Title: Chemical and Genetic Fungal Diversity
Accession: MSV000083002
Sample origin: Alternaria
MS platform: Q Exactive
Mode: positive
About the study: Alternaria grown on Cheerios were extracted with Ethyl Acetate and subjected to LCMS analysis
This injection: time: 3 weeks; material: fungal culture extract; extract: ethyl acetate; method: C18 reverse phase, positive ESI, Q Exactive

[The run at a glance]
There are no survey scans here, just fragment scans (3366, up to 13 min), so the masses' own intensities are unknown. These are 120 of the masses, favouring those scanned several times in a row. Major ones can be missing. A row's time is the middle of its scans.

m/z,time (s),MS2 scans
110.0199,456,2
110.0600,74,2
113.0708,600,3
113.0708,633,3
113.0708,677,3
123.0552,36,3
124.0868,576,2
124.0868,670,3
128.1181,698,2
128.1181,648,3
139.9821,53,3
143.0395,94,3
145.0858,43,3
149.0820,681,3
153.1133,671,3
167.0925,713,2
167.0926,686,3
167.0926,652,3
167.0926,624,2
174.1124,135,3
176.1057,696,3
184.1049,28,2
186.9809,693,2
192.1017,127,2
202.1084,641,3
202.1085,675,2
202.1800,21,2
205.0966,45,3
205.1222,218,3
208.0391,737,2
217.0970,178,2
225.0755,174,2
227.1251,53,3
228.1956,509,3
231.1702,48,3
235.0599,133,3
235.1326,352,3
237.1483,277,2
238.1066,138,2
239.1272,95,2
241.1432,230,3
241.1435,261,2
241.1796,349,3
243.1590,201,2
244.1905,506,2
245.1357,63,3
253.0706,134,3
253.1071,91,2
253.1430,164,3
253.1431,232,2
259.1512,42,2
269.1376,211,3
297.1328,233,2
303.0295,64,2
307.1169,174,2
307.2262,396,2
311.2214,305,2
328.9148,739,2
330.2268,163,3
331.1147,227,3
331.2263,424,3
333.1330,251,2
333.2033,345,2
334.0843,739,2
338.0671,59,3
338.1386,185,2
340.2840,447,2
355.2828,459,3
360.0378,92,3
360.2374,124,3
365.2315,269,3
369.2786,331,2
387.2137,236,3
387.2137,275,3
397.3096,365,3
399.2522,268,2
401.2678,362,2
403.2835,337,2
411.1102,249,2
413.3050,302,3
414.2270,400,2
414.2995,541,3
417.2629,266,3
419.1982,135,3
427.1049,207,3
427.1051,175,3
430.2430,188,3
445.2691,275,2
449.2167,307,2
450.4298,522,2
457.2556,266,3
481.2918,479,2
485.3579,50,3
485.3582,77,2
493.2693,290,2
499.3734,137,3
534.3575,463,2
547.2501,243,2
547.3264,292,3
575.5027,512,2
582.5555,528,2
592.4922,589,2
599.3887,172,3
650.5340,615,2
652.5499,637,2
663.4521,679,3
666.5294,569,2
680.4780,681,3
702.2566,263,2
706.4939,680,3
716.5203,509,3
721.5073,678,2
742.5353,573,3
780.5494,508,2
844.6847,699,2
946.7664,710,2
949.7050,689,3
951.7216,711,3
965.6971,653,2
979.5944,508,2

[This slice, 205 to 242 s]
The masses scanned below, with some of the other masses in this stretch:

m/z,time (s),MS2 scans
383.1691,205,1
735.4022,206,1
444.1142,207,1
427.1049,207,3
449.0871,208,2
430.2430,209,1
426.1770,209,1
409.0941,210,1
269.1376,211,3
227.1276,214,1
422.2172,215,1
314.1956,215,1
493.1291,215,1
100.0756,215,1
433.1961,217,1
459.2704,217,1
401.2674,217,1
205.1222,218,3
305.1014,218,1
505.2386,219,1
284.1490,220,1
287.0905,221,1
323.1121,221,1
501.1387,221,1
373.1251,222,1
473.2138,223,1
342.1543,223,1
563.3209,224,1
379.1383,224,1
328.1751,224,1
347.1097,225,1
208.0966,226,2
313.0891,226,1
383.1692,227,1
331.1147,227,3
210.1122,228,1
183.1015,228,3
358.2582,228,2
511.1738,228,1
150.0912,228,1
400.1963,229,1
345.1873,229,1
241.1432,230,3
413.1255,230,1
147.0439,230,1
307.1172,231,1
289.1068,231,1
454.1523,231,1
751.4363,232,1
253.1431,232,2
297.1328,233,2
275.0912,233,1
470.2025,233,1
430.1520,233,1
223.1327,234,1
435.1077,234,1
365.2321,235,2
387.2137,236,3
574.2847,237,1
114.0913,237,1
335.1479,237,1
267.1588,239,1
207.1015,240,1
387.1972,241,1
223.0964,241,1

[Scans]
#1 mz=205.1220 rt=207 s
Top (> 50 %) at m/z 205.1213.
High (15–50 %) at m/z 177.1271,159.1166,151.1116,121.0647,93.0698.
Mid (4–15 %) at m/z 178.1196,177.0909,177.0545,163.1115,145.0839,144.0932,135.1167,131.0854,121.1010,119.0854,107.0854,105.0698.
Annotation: Composition C13H17O2+; not identified further. (p = 0.99).
Peaks:
  205.1213: C13H17O2+ precursor
  177.1271: C12H17O+
  177.0909: C11H13O2+
  163.1115: C11H15O+
  159.1166: C12H15+
  151.1116: C10H15O+
  135.1167: C10H15+
  131.0854: C10H11+
  121.0647: C8H9O+
  119.0854: C9H11+
  107.0854: C8H11+
  105.0698: C8H9+
  93.0698: C7H9+

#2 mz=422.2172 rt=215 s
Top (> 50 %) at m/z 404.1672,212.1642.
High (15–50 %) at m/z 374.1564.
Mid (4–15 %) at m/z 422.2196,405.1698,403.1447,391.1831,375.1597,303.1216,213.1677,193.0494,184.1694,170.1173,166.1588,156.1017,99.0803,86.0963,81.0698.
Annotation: Tentative composition C22H32NO7+. (p = 0.90). Likely class: Carboxylic acids and derivatives. This scan alone may not settle the call.
Peaks:
  422.2196: C22H32NO7+ precursor
  303.1216: C17H19O5+
  212.1642: C12H22NO2+
  193.0494: C10H9O4+
  184.1694: C11H22NO+
  170.1173: C9H16NO2+
  166.1588: C11H20N+
  156.1017: C8H14NO2+
  99.0803: C6H11O+
  86.0963: C5H12N+
  81.0698: C6H9+

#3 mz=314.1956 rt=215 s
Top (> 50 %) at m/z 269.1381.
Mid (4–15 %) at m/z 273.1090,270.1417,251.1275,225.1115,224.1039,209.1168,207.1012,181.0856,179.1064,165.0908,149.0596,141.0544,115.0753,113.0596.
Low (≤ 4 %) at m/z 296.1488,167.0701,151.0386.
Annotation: Composition C16H28NO5+; not identified further. (p = 0.96).
Peaks:
  269.1381: C14H21O5+
  251.1275: C14H19O4+
  225.1115: C12H17O4+
  209.1168: C12H17O3+
  181.0856: C10H13O3+
  179.1064: C11H15O2+
  165.0908: C10H13O2+
  149.0596: C9H9O2+
  141.0544: C7H9O3+
  115.0753: C6H11O2+
  113.0596: C6H9O2+

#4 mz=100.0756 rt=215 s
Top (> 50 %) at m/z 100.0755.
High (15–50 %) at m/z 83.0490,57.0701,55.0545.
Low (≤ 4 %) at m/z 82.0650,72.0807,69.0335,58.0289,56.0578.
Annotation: Composition C5H10NO+; not identified further. (p = 1.00).
Peaks:
  100.0755: C5H10NO+ precursor
  83.0490: C5H7O+
  82.0650: C5H8N+
  72.0807: C4H10N+
  69.0335: C4H5O+
  58.0289: C2H4NO+
  57.0701: C4H9+
  55.0545: C4H7+

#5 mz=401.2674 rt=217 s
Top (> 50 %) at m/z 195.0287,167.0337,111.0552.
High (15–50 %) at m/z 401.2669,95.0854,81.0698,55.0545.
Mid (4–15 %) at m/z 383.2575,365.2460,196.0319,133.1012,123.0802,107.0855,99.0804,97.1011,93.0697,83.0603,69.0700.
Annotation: Tentative composition C25H37O4+.

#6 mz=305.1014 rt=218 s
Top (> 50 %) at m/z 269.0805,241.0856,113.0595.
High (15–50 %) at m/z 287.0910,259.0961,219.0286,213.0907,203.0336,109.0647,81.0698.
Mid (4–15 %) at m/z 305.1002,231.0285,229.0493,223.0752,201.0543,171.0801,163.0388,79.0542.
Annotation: Likely formula C16H16O6 ([M+H]+, ion C16H17O6+). (p = 0.95).
Peaks:
  305.1002: C16H17O6+ precursor
  287.0910: C16H15O5+
  269.0805: C16H13O4+
  259.0961: C15H15O4+
  241.0856: C15H13O3+
  231.0285: C12H7O5+
  229.0493: C13H9O4+
  223.0752: C15H11O2+
  219.0286: C11H7O5+
  213.0907: C14H13O2+
  203.0336: C11H7O4+
  201.0543: C12H9O3+
  171.0801: C12H11O+
  163.0388: C9H7O3+
  113.0595: C6H9O2+
  109.0647: C7H9O+
  81.0698: C6H9+
  79.0542: C6H7+
Ranked candidates for C16H16O6 [M+H]+:
  8% Coryoctalactone E, CC(O)CC=CC1=CC(=O)c2c(O)cc(O)cc2CC(=O)O1
  4% Curvulone A, CC1CCC(=O)CC2Oc3cc(O)cc(c3C2=O)CC(=O)O1
  88% something else

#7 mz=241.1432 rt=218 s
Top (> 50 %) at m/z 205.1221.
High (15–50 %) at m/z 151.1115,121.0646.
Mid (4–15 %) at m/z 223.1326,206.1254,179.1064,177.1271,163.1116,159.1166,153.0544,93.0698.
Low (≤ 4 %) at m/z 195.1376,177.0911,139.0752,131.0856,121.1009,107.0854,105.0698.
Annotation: Likely formula C13H20O4 ([M+H]+, ion C13H21O4+). (p = 0.98).
Peaks:
  223.1326: C13H19O3+
  205.1221: C13H17O2+
  179.1064: C11H15O2+
  177.1271: C12H17O+
  163.1116: C11H15O+
  159.1166: C12H15+
  153.0544: C8H9O3+
  151.1115: C10H15O+
  121.0646: C8H9O+
  93.0698: C7H9+

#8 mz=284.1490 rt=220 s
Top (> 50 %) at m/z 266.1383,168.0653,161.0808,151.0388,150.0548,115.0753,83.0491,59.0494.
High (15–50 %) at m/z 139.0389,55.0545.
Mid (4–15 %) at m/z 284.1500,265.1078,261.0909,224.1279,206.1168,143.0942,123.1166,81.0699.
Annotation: Composition C14H22NO5+; not identified further. (p = 0.96).
Peaks:
  284.1500: C14H22NO5+ precursor
  266.1383: C14H20NO4+
  224.1279: C12H18NO3+
  206.1168: C12H16NO2+
  168.0653: C8H10NO3+
  161.0808: C7H13O4+
  151.0388: C8H7O3+
  150.0548: C8H8NO2+
  139.0389: C7H7O3+
  123.1166: C9H15+
  115.0753: C6H11O2+
  83.0491: C5H7O+
  81.0699: C6H9+
  59.0494: C3H7O+
  55.0545: C4H7+

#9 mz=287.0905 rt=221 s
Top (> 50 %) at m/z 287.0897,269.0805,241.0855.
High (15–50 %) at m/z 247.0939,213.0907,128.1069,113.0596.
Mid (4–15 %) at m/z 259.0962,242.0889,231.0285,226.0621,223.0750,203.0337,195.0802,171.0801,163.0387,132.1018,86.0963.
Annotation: Appears at about the same time as scan 6, and together they fit one molecule, C16H16O6, as [M+H]+ there and [M+H-H2O]+ here. The ion is then C16H15O5+.
Peaks:
  287.0897: C16H15O5+ precursor
  269.0805: C16H13O4+
  259.0962: C15H15O4+
  241.0855: C15H13O3+
  231.0285: C12H7O5+
  223.0750: C15H11O2+
  213.0907: C14H13O2+
  203.0337: C11H7O4+
  195.0802: C14H11O+
  171.0801: C12H11O+
  163.0387: C9H7O3+
  113.0596: C6H9O2+

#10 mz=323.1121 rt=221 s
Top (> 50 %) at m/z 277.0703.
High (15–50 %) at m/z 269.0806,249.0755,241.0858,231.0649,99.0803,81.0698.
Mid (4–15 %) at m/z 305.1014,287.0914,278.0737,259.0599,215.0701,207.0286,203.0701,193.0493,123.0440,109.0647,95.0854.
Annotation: Composition C16H19O7+; not identified further. (p = 0.99).
Peaks:
  305.1014: C16H17O6+
  287.0914: C16H15O5+
  277.0703: C14H13O6+
  269.0806: C16H13O4+
  259.0599: C14H11O5+
  249.0755: C13H13O5+
  241.0858: C15H13O3+
  231.0649: C13H11O4+
  215.0701: C13H11O3+
  207.0286: C10H7O5+
  203.0701: C12H11O3+
  193.0493: C10H9O4+
  123.0440: C7H7O2+
  109.0647: C7H9O+
  99.0803: C6H11O+
  95.0854: C7H11+
  81.0698: C6H9+

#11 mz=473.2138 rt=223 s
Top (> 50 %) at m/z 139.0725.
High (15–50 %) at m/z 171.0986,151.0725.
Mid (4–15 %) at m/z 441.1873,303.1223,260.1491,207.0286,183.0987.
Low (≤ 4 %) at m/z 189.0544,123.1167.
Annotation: Tentative composition C24H34NaO8+. (p = 0.51).
Peaks:
  441.1873: C23H30NaO7+
  303.1223: C17H19O5+
  207.0286: C10H7O5+
  183.0987: C8H16NaO3+
  171.0986: C7H16NaO3+
  151.0725: C7H12NaO2+
  139.0725: C6H12NaO2+

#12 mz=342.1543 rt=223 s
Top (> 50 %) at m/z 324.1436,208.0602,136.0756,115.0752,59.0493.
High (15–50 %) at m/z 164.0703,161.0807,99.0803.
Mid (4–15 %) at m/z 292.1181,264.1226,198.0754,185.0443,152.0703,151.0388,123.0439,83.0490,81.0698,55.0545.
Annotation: Likely formula C16H23NO7 ([M+H]+, ion C16H24NO7+). (p = 0.82).
Peaks:
  324.1436: C16H22NO6+
  292.1181: C15H18NO5+
  264.1226: C14H18NO4+
  208.0602: C10H10NO4+
  198.0754: C9H12NO4+
  185.0443: C8H9O5+
  164.0703: C9H10NO2+
  161.0807: C7H13O4+
  152.0703: C8H10NO2+
  151.0388: C8H7O3+
  136.0756: C8H10NO+
  123.0439: C7H7O2+
  115.0752: C6H11O2+
  99.0803: C6H11O+
  83.0490: C5H7O+
  81.0698: C6H9+
  59.0493: C3H7O+
  55.0545: C4H7+

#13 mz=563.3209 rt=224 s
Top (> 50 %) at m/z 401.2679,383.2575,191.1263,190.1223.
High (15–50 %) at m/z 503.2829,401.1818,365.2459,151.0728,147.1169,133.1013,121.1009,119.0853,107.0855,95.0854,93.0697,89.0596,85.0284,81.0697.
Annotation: Likely formula C31H46O9 ([M+H]+, ion C31H47O9+). (p = 0.89).
Peaks:
  401.2679: C25H37O4+
  383.2575: C25H35O3+
  365.2459: C25H33O2+
  147.1169: C11H15+
  133.1013: C10H13+
  119.0853: C9H11+
  107.0855: C8H11+
  95.0854: C7H11+
  93.0697: C7H9+
  85.0284: C4H5O2+
  81.0697: C6H9+

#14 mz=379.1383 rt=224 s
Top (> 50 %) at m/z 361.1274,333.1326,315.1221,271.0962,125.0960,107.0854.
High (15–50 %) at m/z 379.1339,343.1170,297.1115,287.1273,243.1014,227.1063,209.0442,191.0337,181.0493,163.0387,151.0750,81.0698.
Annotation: Composition C19H23O8+; not identified further. (p = 1.00).
Peaks:
  379.1339: C19H23O8+ precursor
  361.1274: C19H21O7+
  343.1170: C19H19O6+
  333.1326: C18H21O6+
  315.1221: C18H19O5+
  297.1115: C18H17O4+
  287.1273: C17H19O4+
  271.0962: C16H15O4+
  243.1014: C15H15O3+
  227.1063: C15H15O2+
  209.0442: C10H9O5+
  191.0337: C10H7O4+
  181.0493: C9H9O4+
  163.0387: C9H7O3+
  151.0750: C9H11O2+
  125.0960: C8H13O+
  107.0854: C8H11+
  81.0698: C6H9+

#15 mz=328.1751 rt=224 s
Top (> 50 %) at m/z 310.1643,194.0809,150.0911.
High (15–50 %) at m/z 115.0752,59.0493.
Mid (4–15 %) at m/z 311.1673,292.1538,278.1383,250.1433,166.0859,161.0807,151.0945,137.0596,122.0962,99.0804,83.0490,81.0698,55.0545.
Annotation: Composition C16H26NO6+; not identified further. (p = 0.99).
Peaks:
  310.1643: C16H24NO5+
  292.1538: C16H22NO4+
  278.1383: C15H20NO4+
  250.1433: C14H20NO3+
  194.0809: C10H12NO3+
  166.0859: C9H12NO2+
  161.0807: C7H13O4+
  150.0911: C9H12NO+
  137.0596: C8H9O2+
  122.0962: C8H12N+
  115.0752: C6H11O2+
  99.0804: C6H11O+
  83.0490: C5H7O+
  81.0698: C6H9+
  59.0493: C3H7O+
  55.0545: C4H7+

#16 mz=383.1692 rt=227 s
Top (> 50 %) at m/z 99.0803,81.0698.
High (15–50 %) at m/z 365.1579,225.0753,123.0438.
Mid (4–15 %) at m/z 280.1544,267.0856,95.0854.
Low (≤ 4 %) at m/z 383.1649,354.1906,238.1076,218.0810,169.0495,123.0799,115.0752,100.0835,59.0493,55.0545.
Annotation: Tentative composition C19H27O8+. (p = 0.85).
Peaks:
  365.1579: C19H25O7+
  267.0856: C13H15O6+
  225.0753: C11H13O5+
  123.0438: C7H7O2+
  99.0803: C6H11O+
  95.0854: C7H11+
  81.0698: C6H9+

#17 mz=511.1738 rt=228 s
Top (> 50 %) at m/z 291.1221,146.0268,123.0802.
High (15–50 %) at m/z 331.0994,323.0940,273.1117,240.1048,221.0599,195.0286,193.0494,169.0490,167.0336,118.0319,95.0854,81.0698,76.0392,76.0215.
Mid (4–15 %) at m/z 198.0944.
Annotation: Likely formula C23H30N2O9S ([M+H]+, ion C23H31N2O9S+). (p = 0.92).
Peaks:
  331.0994: C18H19O4S+
  323.0940: C16H19O5S+
  291.1221: C16H19O5+
  240.1048: C12H18NO2S+
  221.0599: C15H9O2+
  198.0944: C10H16NOS+
  195.0286: C9H7O5+
  193.0494: C10H9O4+
  169.0490: C8H9O4+
  167.0336: C8H7O4+
  146.0268: C5H8NO2S+
  123.0802: C8H11O+
  118.0319: C4H8NOS+
  95.0854: C7H11+
  81.0698: C6H9+
  76.0392: C2H6NO2+
  76.0215: C2H6NS+
Ranked candidates for C23H30N2O9S [M+H]+:
  22% CC(=O)NC(CSC1CCCC(C)OC(=O)Cc2cc(O)cc(O)c2C(=O)C1)C(=O)NCC(=O)O (in silico)
  78% something else

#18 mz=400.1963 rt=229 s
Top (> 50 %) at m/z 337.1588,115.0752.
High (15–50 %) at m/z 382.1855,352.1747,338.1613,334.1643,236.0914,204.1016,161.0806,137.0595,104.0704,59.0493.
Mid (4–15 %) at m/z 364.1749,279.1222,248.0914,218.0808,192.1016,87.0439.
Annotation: Neutral losses: H2O to 382.1855, 2 H2O to 364.1749. Fragments with one fitting formula: 161.0806 C7H13O4+, 115.0752 C6H11O2+, 104.0704 C4H10NO2+, 87.0439 C4H7O2+, 59.0493 C3H7O+. No formula scored well. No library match.

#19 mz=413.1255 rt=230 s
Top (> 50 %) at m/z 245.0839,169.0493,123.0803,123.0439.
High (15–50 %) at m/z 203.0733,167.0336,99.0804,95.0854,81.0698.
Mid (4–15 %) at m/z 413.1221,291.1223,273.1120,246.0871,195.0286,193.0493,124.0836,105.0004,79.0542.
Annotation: Likely formula C19H24O8S ([M+H]+, ion C19H25O8S+). (p = 1.00). Likely class: Macrolides and analogues.
Peaks:
  413.1221: C19H25O8S+ precursor
  291.1223: C16H19O5+
  273.1120: C16H17O4+
  245.0839: C11H17O4S+
  203.0733: C9H15O3S+
  195.0286: C9H7O5+
  193.0493: C10H9O4+
  169.0493: C8H9O4+
  167.0336: C8H7O4+
  123.0803: C8H11O+
  123.0439: C7H7O2+
  105.0004: C3H5O2S+
  99.0804: C6H11O+
  95.0854: C7H11+
  81.0698: C6H9+
  79.0542: C6H7+
Ranked candidates for C19H24O8S [M+H]+:
  24% Sumalarin C, CC1CCCC(SCC(O)C(=O)O)CC(=O)c2c(O)cc(O)cc2CC(=O)O1
  76% something else

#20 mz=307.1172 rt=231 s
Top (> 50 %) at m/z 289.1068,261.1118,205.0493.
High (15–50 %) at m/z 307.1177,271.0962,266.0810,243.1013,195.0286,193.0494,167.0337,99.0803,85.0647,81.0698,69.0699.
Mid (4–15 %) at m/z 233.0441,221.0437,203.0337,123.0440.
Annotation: [M+H]+ of C16H18O6; probably [IIN-based: Match], CC1CCCC2OC2C(=O)c2c(O)cc(O)cc2CC(=O)O1 or a near isomer. (p = 0.78).
Peaks:
  307.1177: C16H19O6+ precursor
  289.1068: C16H17O5+
  271.0962: C16H15O4+
  261.1118: C15H17O4+
  243.1013: C15H15O3+
  233.0441: C12H9O5+
  221.0437: C11H9O5+
  205.0493: C11H9O4+
  203.0337: C11H7O4+
  195.0286: C9H7O5+
  193.0494: C10H9O4+
  167.0337: C8H7O4+
  123.0440: C7H7O2+
  99.0803: C6H11O+
  85.0647: C5H9O+
  81.0698: C6H9+
  69.0699: C5H9+
Ranked candidates for C16H18O6 [M+H]+:
  37% [IIN-based: Match], CC1CCCC2OC2C(=O)c2c(O)cc(O)cc2CC(=O)O1
  7% 12-oxocurvularin, CC1CCC(=O)CCC(=O)c2c(O)cc(O)cc2CC(=O)O1
  56% something else

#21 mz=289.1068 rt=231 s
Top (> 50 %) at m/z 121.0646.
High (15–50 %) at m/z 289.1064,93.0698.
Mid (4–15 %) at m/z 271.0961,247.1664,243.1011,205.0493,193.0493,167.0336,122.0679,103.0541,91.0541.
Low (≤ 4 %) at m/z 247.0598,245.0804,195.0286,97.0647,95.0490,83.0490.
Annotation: Appears at about the same time as scan 20, and the two masses fit one molecule, C16H18O6, as [M+H]+ there and [M+H-H2O]+ here. That would make the ion C16H17O5+.
Peaks:
  289.1064: C16H17O5+ precursor
  271.0961: C16H15O4+
  243.1011: C15H15O3+
  205.0493: C11H9O4+
  193.0493: C10H9O4+
  167.0336: C8H7O4+
  121.0646: C8H9O+
  103.0541: C8H7+
  93.0698: C7H9+
  91.0541: C7H7+

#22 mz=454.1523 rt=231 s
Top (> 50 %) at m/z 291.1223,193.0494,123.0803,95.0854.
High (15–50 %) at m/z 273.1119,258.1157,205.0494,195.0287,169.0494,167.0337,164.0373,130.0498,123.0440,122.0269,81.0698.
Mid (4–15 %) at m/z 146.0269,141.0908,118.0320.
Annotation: Likely formula C21H27NO8S ([M+H]+, ion C21H28NO8S+). (p = 0.96).
Peaks:
  291.1223: C16H19O5+
  273.1119: C16H17O4+
  258.1157: C12H20NO3S+
  205.0494: C11H9O4+
  195.0287: C9H7O5+
  193.0494: C10H9O4+
  169.0494: C8H9O4+
  167.0337: C8H7O4+
  164.0373: C5H10NO3S+
  146.0269: C5H8NO2S+
  141.0908: C8H13O2+
  130.0498: C5H8NO3+
  123.0803: C8H11O+
  123.0440: C7H7O2+
  122.0269: C3H8NO2S+
  118.0320: C4H8NOS+
  95.0854: C7H11+
  81.0698: C6H9+
Ranked candidates for C21H27NO8S [M+H]+:
  20% CC(=O)NC(CSC1CCCC(C)OC(=O)Cc2cc(O)cc(O)c2C(=O)C1)C(=O)O (in silico)
  80% something else

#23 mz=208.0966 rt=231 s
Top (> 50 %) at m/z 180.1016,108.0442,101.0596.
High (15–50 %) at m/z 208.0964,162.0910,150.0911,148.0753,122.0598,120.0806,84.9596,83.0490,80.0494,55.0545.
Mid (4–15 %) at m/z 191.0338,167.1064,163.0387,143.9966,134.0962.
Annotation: Composition C11H14NO3+; not identified further. (p = 0.99).
Peaks:
  208.0964: C11H14NO3+ precursor
  180.1016: C10H14NO2+
  163.0387: C9H7O3+
  162.0910: C10H12NO+
  150.0911: C9H12NO+
  148.0753: C9H10NO+
  134.0962: C9H12N+
  122.0598: C7H8NO+
  120.0806: C8H10N+
  108.0442: C6H6NO+
  101.0596: C5H9O2+
  83.0490: C5H7O+
  80.0494: C5H6N+
  55.0545: C4H7+
Ranked candidates:
  6% 5-[2-formyl-5-(hydroxymethyl)pyrrol-1-yl]pentanoic acid, O=Cc1ccc(CO)n1CCCCC(=O)O as [M+H-H2O]+ (in silico)
  6% CC(C)C1C(=O)OCc2ccc(C=O)n21 as [M+H]+
  3% CC(CC(=O)O)Cn1c(C=O)ccc1CO as [M+H-H2O]+ (in silico)
  85% something else

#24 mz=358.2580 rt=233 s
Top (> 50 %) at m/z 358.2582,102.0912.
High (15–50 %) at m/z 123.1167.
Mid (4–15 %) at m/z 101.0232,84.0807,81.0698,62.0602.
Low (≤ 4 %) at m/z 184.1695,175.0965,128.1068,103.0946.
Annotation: Tentative composition C19H36NO5+. (p = 0.61).
Peaks:
  358.2582: C19H36NO5+ precursor
  123.1167: C9H15+
  102.0912: C5H12NO+
  101.0232: C4H5O3+
  84.0807: C5H10N+
  81.0698: C6H9+
  62.0602: C2H8NO+
Ranked candidates for C19H35NO5 [M+H]+:
  12% CCCCOC(=O)CCC(=O)OC1CC(C)(C)N(CCO)C(C)(C)C1 (in silico)
  88% something else

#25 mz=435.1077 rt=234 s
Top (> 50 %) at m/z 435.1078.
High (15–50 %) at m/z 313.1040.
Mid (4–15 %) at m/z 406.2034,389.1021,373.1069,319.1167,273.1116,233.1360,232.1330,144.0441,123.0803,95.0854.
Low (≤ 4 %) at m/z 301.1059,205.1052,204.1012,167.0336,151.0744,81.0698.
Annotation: Comes out with scan 19, and together they fit one molecule, C19H24O8S, as [M+H]+ there and [M+Na]+ here. [M+Na]+ of C19H24O8S; a weak lead is Sumalarin C, CC1CCCC(SCC(O)C(=O)O)CC(=O)c2c(O)cc(O)cc2CC(=O)O1 or something close to it. (p = 0.58).
Peaks:
  435.1078: C19H24NaO8S+ precursor
  389.1021: C18H22NaO6S+
  373.1069: C18H22NaO5S+
  319.1167: C17H19O6+
  313.1040: C16H18NaO5+
  301.1059: C17H17O5+
  273.1116: C16H17O4+
  233.1360: C15H21S+
  205.1052: C13H17S+
  167.0336: C8H7O4+
  151.0744: C9H11O2+
  123.0803: C8H11O+
  95.0854: C7H11+
  81.0698: C6H9+
Ranked candidates for C19H24O8S [M+Na]+:
  22% Sumalarin C, CC1CCCC(SCC(O)C(=O)O)CC(=O)c2c(O)cc(O)cc2CC(=O)O1
  78% something else

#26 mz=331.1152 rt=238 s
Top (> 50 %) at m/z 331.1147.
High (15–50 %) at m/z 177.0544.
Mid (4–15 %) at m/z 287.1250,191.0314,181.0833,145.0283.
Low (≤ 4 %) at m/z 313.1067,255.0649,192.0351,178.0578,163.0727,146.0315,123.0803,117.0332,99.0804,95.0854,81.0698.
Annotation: Composition C16H20NaO6+; not identified further. (p = 0.93).
Peaks:
  331.1147: C16H20NaO6+ precursor
  287.1250: C15H20NaO4+
  191.0314: C8H8NaO4+
  181.0833: C8H14NaO3+
  177.0544: C10H9O3+
  163.0727: C8H12NaO2+
  145.0283: C9H5O2+
  123.0803: C8H11O+
  95.0854: C7H11+

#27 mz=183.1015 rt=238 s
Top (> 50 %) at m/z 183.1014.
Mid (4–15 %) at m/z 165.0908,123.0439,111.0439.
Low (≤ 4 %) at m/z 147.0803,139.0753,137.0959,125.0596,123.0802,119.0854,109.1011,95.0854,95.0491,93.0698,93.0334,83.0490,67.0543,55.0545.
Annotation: Composition C10H15O3+; not identified further. (p = 1.00).
Peaks:
  183.1014: C10H15O3+ precursor
  165.0908: C10H13O2+
  147.0803: C10H11O+
  139.0753: C8H11O2+
  137.0959: C9H13O+
  125.0596: C7H9O2+
  123.0802: C8H11O+
  123.0439: C7H7O2+
  119.0854: C9H11+
  111.0439: C6H7O2+
  109.1011: C8H13+
  95.0854: C7H11+
  95.0491: C6H7O+
  93.0698: C7H9+
  93.0334: C6H5O+
  83.0490: C5H7O+
  67.0543: C5H7+
  55.0545: C4H7+

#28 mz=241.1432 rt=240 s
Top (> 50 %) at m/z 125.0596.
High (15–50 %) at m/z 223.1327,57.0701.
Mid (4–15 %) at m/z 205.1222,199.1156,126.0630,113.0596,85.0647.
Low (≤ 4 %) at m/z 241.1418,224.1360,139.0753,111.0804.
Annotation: Likely formula C13H20O4 ([M+H]+, ion C13H21O4+). (p = 0.94).
Peaks:
  241.1418: C13H21O4+ precursor
  223.1327: C13H19O3+
  205.1222: C13H17O2+
  125.0596: C7H9O2+
  113.0596: C6H9O2+
  85.0647: C5H9O+
  57.0701: C4H9+

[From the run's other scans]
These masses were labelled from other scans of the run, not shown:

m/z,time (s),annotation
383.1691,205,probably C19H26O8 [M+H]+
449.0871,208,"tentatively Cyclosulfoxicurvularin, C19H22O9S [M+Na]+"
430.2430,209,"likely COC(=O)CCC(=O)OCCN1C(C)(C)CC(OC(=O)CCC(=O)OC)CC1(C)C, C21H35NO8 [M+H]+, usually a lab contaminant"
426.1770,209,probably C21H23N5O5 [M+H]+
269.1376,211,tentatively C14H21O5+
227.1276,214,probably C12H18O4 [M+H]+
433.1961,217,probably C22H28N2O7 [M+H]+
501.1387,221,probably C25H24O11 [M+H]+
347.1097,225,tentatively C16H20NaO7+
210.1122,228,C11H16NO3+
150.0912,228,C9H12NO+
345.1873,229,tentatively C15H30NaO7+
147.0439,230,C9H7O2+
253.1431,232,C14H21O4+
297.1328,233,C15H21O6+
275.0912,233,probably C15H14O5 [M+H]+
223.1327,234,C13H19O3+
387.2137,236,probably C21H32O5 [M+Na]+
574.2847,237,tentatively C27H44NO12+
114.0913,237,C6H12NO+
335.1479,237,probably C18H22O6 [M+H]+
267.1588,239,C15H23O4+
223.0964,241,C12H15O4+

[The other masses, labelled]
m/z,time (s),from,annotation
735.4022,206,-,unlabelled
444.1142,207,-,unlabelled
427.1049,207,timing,probably [M+H]+ of the molecule that gives 449.0871 (tentatively Cyclosulfoxicurvularin)
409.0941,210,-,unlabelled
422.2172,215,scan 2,tentatively C22H32NO7+
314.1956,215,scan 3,C16H28NO5+
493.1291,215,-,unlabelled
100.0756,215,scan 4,C5H10NO+
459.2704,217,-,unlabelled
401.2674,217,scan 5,tentatively C25H37O4+
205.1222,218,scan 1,C13H17O2+
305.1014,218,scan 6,probably C16H16O6 [M+H]+
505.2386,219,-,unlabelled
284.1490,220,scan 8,C14H22NO5+
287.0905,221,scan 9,C16H15O5+
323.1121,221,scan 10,C16H19O7+
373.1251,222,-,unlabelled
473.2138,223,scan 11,tentatively C24H34NaO8+
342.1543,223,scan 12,probably C16H23NO7 [M+H]+
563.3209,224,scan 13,probably C31H46O9 [M+H]+
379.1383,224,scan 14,C19H23O8+
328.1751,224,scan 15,C16H26NO6+
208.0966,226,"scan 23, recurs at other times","C11H14NO3+ (perhaps background, or a peak's tail)"
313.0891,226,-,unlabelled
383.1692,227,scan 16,tentatively C19H27O8+
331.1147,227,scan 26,C16H20NaO6+
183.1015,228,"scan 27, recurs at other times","C10H15O3+ (perhaps background, or a peak's tail)"
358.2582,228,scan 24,tentatively C19H36NO5+
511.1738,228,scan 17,probably C23H30N2O9S [M+H]+
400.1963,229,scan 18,unlabelled
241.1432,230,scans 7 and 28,probably C13H20O4 [M+H]+
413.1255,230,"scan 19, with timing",probably [M+H]+ of the molecule that gives 435.1077 (tentatively Sumalarin C or an isomer)
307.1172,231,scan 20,"likely [IIN-based: Match] or an isomer, C16H18O6 [M+H]+"
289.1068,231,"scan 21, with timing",probably [M+H-H2O]+ of the molecule that gives 307.1172 (likely [IIN-based: Match] or an isomer)
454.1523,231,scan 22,probably C21H27NO8S [M+H]+
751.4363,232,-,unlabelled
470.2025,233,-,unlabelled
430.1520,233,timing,probably [M+NH4]+ of the molecule that gives 435.1077 (tentatively Sumalarin C or an isomer)
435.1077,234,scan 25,"tentatively Sumalarin C or an isomer, C19H24O8S [M+Na]+"
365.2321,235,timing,probably [M+H]+ of the molecule that gives 387.2137 (C21H32O5)
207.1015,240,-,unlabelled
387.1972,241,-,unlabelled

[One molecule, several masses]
- At 208 s, 2 masses probably come from one molecule, tentatively Cyclosulfoxicurvularin (C19H22O9S): 449.0871 [M+Na]+ and 427.1049 [M+H]+.
- At 231 s, 2 masses probably come from one molecule, likely [IIN-based: Match] or an isomer (C16H18O6): 307.1172 [M+H]+ and 289.1068 [M+H-H2O]+.
- At 234 s, 3 masses probably come from one molecule, tentatively Sumalarin C or an isomer (C19H24O8S): 435.1077 [M+Na]+, 413.1255 [M+H]+ and 430.1520 [M+NH4]+.
- At 236 s, 2 masses probably come from one molecule, C21H32O5: 387.2137 [M+Na]+ and 365.2321 [M+H]+.